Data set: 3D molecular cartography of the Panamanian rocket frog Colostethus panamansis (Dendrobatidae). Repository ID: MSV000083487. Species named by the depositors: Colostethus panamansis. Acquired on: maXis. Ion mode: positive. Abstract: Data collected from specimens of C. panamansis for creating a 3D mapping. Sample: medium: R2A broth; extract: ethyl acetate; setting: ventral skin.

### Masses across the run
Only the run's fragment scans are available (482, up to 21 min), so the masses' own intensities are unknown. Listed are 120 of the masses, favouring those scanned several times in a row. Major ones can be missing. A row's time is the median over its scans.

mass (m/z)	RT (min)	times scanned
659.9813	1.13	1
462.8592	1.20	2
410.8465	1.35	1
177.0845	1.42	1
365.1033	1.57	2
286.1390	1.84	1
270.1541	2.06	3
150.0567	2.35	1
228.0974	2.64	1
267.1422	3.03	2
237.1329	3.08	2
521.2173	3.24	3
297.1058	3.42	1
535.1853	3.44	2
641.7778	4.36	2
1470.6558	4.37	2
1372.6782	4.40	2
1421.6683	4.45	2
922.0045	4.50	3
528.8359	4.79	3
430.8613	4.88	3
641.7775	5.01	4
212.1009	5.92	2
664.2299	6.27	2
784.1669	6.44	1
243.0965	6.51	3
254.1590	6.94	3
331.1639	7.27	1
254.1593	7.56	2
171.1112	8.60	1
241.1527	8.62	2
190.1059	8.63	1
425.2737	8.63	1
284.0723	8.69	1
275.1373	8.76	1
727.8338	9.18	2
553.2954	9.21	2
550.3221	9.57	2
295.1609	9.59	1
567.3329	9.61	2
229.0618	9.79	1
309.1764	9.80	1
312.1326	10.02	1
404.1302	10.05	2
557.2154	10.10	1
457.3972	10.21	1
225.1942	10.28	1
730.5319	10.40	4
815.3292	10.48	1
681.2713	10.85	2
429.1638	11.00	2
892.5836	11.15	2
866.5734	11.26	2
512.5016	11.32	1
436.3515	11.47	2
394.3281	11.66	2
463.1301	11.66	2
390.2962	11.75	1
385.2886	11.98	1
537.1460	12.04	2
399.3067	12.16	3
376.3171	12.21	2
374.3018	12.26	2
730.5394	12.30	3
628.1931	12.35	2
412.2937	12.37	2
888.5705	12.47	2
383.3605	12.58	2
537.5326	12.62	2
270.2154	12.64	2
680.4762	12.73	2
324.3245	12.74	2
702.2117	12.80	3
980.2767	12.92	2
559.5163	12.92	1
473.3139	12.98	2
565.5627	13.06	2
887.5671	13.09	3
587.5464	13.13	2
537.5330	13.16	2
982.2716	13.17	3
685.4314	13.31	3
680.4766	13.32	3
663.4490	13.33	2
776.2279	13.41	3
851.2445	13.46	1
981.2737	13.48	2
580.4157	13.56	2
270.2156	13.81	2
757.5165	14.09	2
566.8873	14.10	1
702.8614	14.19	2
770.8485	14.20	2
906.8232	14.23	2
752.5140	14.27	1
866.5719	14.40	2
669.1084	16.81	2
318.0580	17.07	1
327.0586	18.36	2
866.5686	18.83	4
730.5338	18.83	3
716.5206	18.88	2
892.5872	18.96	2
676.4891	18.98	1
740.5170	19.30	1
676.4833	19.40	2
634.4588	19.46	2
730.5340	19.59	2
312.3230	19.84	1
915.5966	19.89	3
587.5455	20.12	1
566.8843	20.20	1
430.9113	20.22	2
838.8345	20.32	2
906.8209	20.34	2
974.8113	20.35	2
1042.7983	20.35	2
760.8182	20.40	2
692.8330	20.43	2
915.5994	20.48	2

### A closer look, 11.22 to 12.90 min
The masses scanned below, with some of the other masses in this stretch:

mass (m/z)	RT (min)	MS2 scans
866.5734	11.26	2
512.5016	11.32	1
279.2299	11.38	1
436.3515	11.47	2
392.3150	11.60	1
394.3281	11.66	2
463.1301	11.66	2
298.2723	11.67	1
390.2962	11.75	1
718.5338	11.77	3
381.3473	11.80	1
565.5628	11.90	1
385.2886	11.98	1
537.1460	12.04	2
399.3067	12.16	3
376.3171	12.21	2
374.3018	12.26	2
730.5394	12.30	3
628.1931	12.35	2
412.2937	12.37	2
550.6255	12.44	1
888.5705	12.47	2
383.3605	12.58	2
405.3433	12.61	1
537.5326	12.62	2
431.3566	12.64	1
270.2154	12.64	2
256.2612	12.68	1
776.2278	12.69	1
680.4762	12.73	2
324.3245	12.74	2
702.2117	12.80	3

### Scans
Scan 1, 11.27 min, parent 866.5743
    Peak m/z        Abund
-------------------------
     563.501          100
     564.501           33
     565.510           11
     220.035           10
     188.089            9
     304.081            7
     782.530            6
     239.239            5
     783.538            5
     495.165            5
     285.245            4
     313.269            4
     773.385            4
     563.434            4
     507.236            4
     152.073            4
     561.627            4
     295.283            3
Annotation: Fragments: 783.538 C40H80O12P+, 782.530 C43H77NO9P+, 239.239 C16H31O+, 220.035 C7H11NO5P+. Ion formula probably C44H85NO13P+. Estimated probability 0.66.

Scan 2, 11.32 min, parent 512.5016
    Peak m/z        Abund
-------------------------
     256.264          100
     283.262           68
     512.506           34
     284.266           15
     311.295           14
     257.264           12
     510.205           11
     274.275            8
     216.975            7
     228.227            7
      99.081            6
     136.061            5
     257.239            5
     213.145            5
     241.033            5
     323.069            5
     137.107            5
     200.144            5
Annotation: Composition C32H66NO3+; not identified further. A better scan would help confirm this. Estimated probability 0.93.

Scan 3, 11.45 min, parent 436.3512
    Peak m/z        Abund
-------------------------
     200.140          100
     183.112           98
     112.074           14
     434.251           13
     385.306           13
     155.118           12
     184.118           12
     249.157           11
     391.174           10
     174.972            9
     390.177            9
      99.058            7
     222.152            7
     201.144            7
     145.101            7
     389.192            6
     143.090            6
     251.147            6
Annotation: Fragment formulas: 200.140 C9H18N3O2+, 183.112 C9H15N2O2+, 155.118 C8H15N2O+, 112.074 C6H10NO+. Ion formula probably C25H46N3O3+. Estimated probability 0.83.

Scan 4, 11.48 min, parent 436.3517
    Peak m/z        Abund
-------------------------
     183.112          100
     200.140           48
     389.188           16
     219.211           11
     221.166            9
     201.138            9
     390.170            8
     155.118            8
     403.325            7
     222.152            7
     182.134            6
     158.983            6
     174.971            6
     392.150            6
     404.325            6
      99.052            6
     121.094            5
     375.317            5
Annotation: Ion formula probably C25H46N3O3+. A better scan would help confirm this. Estimated probability 0.81.

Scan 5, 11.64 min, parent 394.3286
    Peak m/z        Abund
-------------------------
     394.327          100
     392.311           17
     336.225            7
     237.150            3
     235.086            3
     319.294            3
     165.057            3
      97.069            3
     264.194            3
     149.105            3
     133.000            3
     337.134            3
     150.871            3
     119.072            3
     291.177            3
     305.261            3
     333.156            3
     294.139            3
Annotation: Neutral losses: C2H5NO2 to 319.294.

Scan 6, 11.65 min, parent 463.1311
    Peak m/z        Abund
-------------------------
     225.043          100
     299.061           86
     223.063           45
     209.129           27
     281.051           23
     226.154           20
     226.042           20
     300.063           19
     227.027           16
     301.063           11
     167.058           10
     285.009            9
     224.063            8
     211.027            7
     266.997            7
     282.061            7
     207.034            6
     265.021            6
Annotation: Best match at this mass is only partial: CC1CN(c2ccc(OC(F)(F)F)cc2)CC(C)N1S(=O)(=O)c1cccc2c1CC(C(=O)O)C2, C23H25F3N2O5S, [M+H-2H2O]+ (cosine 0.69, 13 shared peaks).

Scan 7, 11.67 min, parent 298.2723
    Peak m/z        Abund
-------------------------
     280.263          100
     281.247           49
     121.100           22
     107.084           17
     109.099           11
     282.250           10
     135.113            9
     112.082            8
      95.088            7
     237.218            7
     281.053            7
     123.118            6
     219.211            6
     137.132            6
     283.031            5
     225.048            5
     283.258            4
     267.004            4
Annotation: Neutral losses: NH3 to 281.247, H2O to 280.263. C18H36NO2+; most likely C18H35NO2 as [M+H]+. No structure assigned. Estimated probability 0.82.

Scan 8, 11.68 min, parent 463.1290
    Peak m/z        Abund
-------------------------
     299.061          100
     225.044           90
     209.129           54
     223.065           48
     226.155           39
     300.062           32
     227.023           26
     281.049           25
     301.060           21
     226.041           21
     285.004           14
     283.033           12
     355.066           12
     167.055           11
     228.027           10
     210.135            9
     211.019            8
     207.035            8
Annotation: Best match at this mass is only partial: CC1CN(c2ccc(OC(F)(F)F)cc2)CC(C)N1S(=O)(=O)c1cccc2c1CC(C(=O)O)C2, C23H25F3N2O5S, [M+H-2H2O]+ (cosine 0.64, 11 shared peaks).

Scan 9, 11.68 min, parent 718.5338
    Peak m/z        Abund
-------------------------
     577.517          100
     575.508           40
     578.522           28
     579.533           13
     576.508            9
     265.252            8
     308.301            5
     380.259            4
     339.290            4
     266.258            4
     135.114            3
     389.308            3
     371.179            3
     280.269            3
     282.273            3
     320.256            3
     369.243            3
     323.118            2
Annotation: Peaks explained: 576.508 C33H71NO4P+, 575.508 C37H67O4+, 265.252 C18H33O+. Composition C39H77NO8P+; not identified further. Estimated probability 1.00. Likely class: Glycerophospholipids.

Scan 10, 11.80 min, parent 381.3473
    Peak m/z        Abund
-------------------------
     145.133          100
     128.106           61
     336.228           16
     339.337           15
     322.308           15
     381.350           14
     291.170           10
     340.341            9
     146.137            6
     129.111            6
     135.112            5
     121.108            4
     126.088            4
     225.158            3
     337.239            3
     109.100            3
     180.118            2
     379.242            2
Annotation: Neutral losses: C2H2O to 339.337. Fragment formulas: 339.337 C21H43N2O+, 322.308 C21H40NO+, 145.133 C7H17N2O+, 128.106 C7H14NO+. Ion formula probably C23H45N2O2+. Estimated probability 0.61.

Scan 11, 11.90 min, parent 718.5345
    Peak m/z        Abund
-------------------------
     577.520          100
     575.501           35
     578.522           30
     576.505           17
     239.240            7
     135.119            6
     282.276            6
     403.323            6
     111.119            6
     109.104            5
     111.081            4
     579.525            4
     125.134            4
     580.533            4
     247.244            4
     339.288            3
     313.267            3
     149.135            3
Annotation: Level 3: PE 34:1 | C39H76NO8P | [M+H]+.

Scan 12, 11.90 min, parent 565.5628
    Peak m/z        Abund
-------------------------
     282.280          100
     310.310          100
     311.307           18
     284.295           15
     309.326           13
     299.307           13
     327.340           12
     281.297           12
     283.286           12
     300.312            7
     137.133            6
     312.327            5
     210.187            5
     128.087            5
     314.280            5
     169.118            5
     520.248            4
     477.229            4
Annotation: Assigned ions: 310.310 C20H40NO+, 282.280 C18H36NO+. Tentatively N-[2-(hexadecanoylamino)ethyl]octadecanamide, CCCCCCCCCCCCCCCCCC(=O)NCCNC(=O)CCCCCCCCCCCCCCC or a related isomer (C36H72N2O2, [M+H]+). Estimated probability 0.52. Likely class: Fatty Acyls.
Structure candidates for C36H72N2O2 [M+H]+, most likely first:
  N-[2-(hexadecanoylamino)ethyl]octadecanamide, CCCCCCCCCCCCCCCCCC(=O)NCCNC(=O)CCCCCCCCCCCCCCC 0.48
  other 0.52

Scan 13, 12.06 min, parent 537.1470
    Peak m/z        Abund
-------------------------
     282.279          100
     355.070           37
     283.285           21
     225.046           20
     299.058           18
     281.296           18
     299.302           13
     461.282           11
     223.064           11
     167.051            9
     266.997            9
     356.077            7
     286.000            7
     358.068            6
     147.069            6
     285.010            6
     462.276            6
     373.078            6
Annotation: Likely siloxane background ion. A better scan would help confirm this. Estimated probability 0.93.

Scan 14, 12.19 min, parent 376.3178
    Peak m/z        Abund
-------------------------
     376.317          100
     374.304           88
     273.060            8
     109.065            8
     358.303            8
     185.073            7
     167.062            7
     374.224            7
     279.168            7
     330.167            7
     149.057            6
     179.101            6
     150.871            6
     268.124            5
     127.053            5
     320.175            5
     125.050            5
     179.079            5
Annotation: Candidate ion formulas, none certain: C19H42N3O4+, score 0.47; C24H42NO2+, score 0.14.

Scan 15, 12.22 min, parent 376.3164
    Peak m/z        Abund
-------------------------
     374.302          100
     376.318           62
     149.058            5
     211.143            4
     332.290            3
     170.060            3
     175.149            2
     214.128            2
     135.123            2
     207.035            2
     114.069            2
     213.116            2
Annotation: Candidate ion formulas, none certain: C19H42N3O4+, score 0.17.

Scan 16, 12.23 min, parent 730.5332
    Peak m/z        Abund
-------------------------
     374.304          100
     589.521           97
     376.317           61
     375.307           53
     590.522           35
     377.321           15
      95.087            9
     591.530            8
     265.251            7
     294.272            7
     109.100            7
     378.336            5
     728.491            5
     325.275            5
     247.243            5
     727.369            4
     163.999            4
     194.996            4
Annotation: C40H77NO8P+; most likely C40H76NO8P as [M+H]+. No structure assigned. Estimated probability 0.75.

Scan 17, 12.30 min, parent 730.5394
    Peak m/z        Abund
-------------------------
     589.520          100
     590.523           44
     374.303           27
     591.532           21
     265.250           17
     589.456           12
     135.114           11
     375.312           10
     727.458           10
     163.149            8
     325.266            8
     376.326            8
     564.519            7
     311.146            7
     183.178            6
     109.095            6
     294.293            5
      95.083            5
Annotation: Peaks explained: 589.520 C38H69O4+, 265.250 C18H33O+. PE 35:2, C40H76NO8P, [M+H]+; phosphatidylethanolamine by its class-specific fragments. Only the total of carbons and double bonds is known.

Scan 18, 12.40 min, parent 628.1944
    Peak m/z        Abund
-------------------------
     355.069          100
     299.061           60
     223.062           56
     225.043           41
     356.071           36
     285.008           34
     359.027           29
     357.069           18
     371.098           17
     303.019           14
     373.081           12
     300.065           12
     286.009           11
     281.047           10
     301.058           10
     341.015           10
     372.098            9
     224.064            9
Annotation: Likely siloxane background ion. Estimated probability 0.95.

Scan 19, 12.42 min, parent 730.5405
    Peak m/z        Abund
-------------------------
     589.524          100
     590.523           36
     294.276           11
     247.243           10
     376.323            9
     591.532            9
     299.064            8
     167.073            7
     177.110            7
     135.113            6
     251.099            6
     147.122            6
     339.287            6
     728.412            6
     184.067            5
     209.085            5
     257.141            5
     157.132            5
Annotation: Fragments: 590.523 C34H73NO4P+, 589.524 C38H69O4+. [M+H]+ of PE 35:2, C40H76NO8P (rule-based lipid annotation).

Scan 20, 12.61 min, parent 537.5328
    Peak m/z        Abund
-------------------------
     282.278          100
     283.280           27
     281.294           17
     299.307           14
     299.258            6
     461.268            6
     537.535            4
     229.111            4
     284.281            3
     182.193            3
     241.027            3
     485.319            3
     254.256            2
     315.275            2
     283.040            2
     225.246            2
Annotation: Tentatively N-[2-(hexadecanoylamino)ethyl]hexadecanamide, CCCCCCCCCCCCCCCC(=O)NCCNC(=O)CCCCCCCCCCCCCCC or a related isomer (C34H68N2O2, [M+H]+). Estimated probability 0.64.

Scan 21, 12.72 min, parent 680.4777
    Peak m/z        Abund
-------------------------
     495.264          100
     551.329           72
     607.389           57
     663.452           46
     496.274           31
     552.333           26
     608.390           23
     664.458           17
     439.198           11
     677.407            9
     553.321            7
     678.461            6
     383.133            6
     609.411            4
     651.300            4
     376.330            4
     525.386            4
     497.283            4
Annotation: Neutral losses: NH3 to 663.452. Ion formula probably C42H67NO4P+. Estimated probability 0.63.

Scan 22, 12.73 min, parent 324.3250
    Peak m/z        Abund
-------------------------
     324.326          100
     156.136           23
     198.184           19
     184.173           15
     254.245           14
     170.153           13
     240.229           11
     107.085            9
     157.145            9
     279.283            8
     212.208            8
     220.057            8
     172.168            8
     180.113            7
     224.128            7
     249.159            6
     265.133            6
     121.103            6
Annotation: Peaks explained: 254.245 C16H32NO+, 198.184 C12H24NO+, 170.153 C10H20NO+, 107.085 C8H11+. Ion formula probably C21H42NO+.

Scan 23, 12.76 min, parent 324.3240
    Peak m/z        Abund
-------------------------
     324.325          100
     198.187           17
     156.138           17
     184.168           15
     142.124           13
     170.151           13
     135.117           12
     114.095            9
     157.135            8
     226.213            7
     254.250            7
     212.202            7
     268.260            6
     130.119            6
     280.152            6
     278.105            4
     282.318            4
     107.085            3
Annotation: Neutral losses: C4H8 to 268.260. Fragments: 198.187 C12H24NO+, 184.168 C11H22NO+, 156.138 C9H18NO+. Tentatively amylamine-C16:1, CCCCCCC=CCCCCCCCC(=O)NCCCCC or a related isomer (C21H41NO, [M+H]+).

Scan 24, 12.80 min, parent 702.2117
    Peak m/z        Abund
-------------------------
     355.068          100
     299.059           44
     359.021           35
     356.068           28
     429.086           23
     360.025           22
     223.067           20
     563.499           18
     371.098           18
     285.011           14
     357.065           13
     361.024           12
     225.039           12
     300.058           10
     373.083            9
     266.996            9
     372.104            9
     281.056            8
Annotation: Likely siloxane background ion. Estimated probability 0.95.

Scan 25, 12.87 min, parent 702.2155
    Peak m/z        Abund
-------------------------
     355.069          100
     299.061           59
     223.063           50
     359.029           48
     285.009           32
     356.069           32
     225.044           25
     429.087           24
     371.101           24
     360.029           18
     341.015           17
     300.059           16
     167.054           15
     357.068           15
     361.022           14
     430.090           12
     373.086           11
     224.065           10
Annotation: Likely siloxane background ion. Estimated probability 0.95.

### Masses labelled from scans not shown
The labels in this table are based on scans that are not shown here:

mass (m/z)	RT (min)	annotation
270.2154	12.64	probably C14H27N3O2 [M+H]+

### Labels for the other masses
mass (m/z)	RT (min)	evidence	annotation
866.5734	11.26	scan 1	tentatively C44H85NO13P+
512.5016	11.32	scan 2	probably C32H66NO3+
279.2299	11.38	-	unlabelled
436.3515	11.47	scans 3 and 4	tentatively C25H46N3O3+
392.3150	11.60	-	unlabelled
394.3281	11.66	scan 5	unlabelled
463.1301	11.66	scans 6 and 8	unlabelled
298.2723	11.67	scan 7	probably C18H35NO2 [M+H]+
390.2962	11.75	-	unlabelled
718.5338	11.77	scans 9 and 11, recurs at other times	PE 34:1, C39H76NO8P [M+H]+ (perhaps background, or a peak's tail)
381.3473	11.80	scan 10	tentatively C23H45N2O2+
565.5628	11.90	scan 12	tentatively N-[2-(hexadecanoylamino)ethyl]octadecanamide or an isomer, C36H72N2O2 [M+H]+, usually a lab contaminant
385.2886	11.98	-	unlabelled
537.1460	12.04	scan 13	probably a siloxane background ion
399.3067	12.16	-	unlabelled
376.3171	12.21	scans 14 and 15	unlabelled
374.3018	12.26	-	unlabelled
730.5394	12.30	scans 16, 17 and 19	PE 35:2, C40H76NO8P [M+H]+
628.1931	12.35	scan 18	probably a siloxane background ion
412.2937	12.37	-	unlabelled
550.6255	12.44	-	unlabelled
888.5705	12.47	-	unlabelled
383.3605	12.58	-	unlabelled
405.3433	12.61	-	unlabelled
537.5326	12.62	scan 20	tentatively N-[2-(hexadecanoylamino)ethyl]hexadecanamide or an isomer, C34H68N2O2 [M+H]+, usually a lab contaminant
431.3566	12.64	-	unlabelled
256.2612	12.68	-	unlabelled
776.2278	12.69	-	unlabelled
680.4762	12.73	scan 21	tentatively C42H67NO4P+
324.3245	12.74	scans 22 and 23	tentatively amylamine-C16:1 or an isomer, C21H41NO [M+H]+
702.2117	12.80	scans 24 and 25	probably a siloxane background ion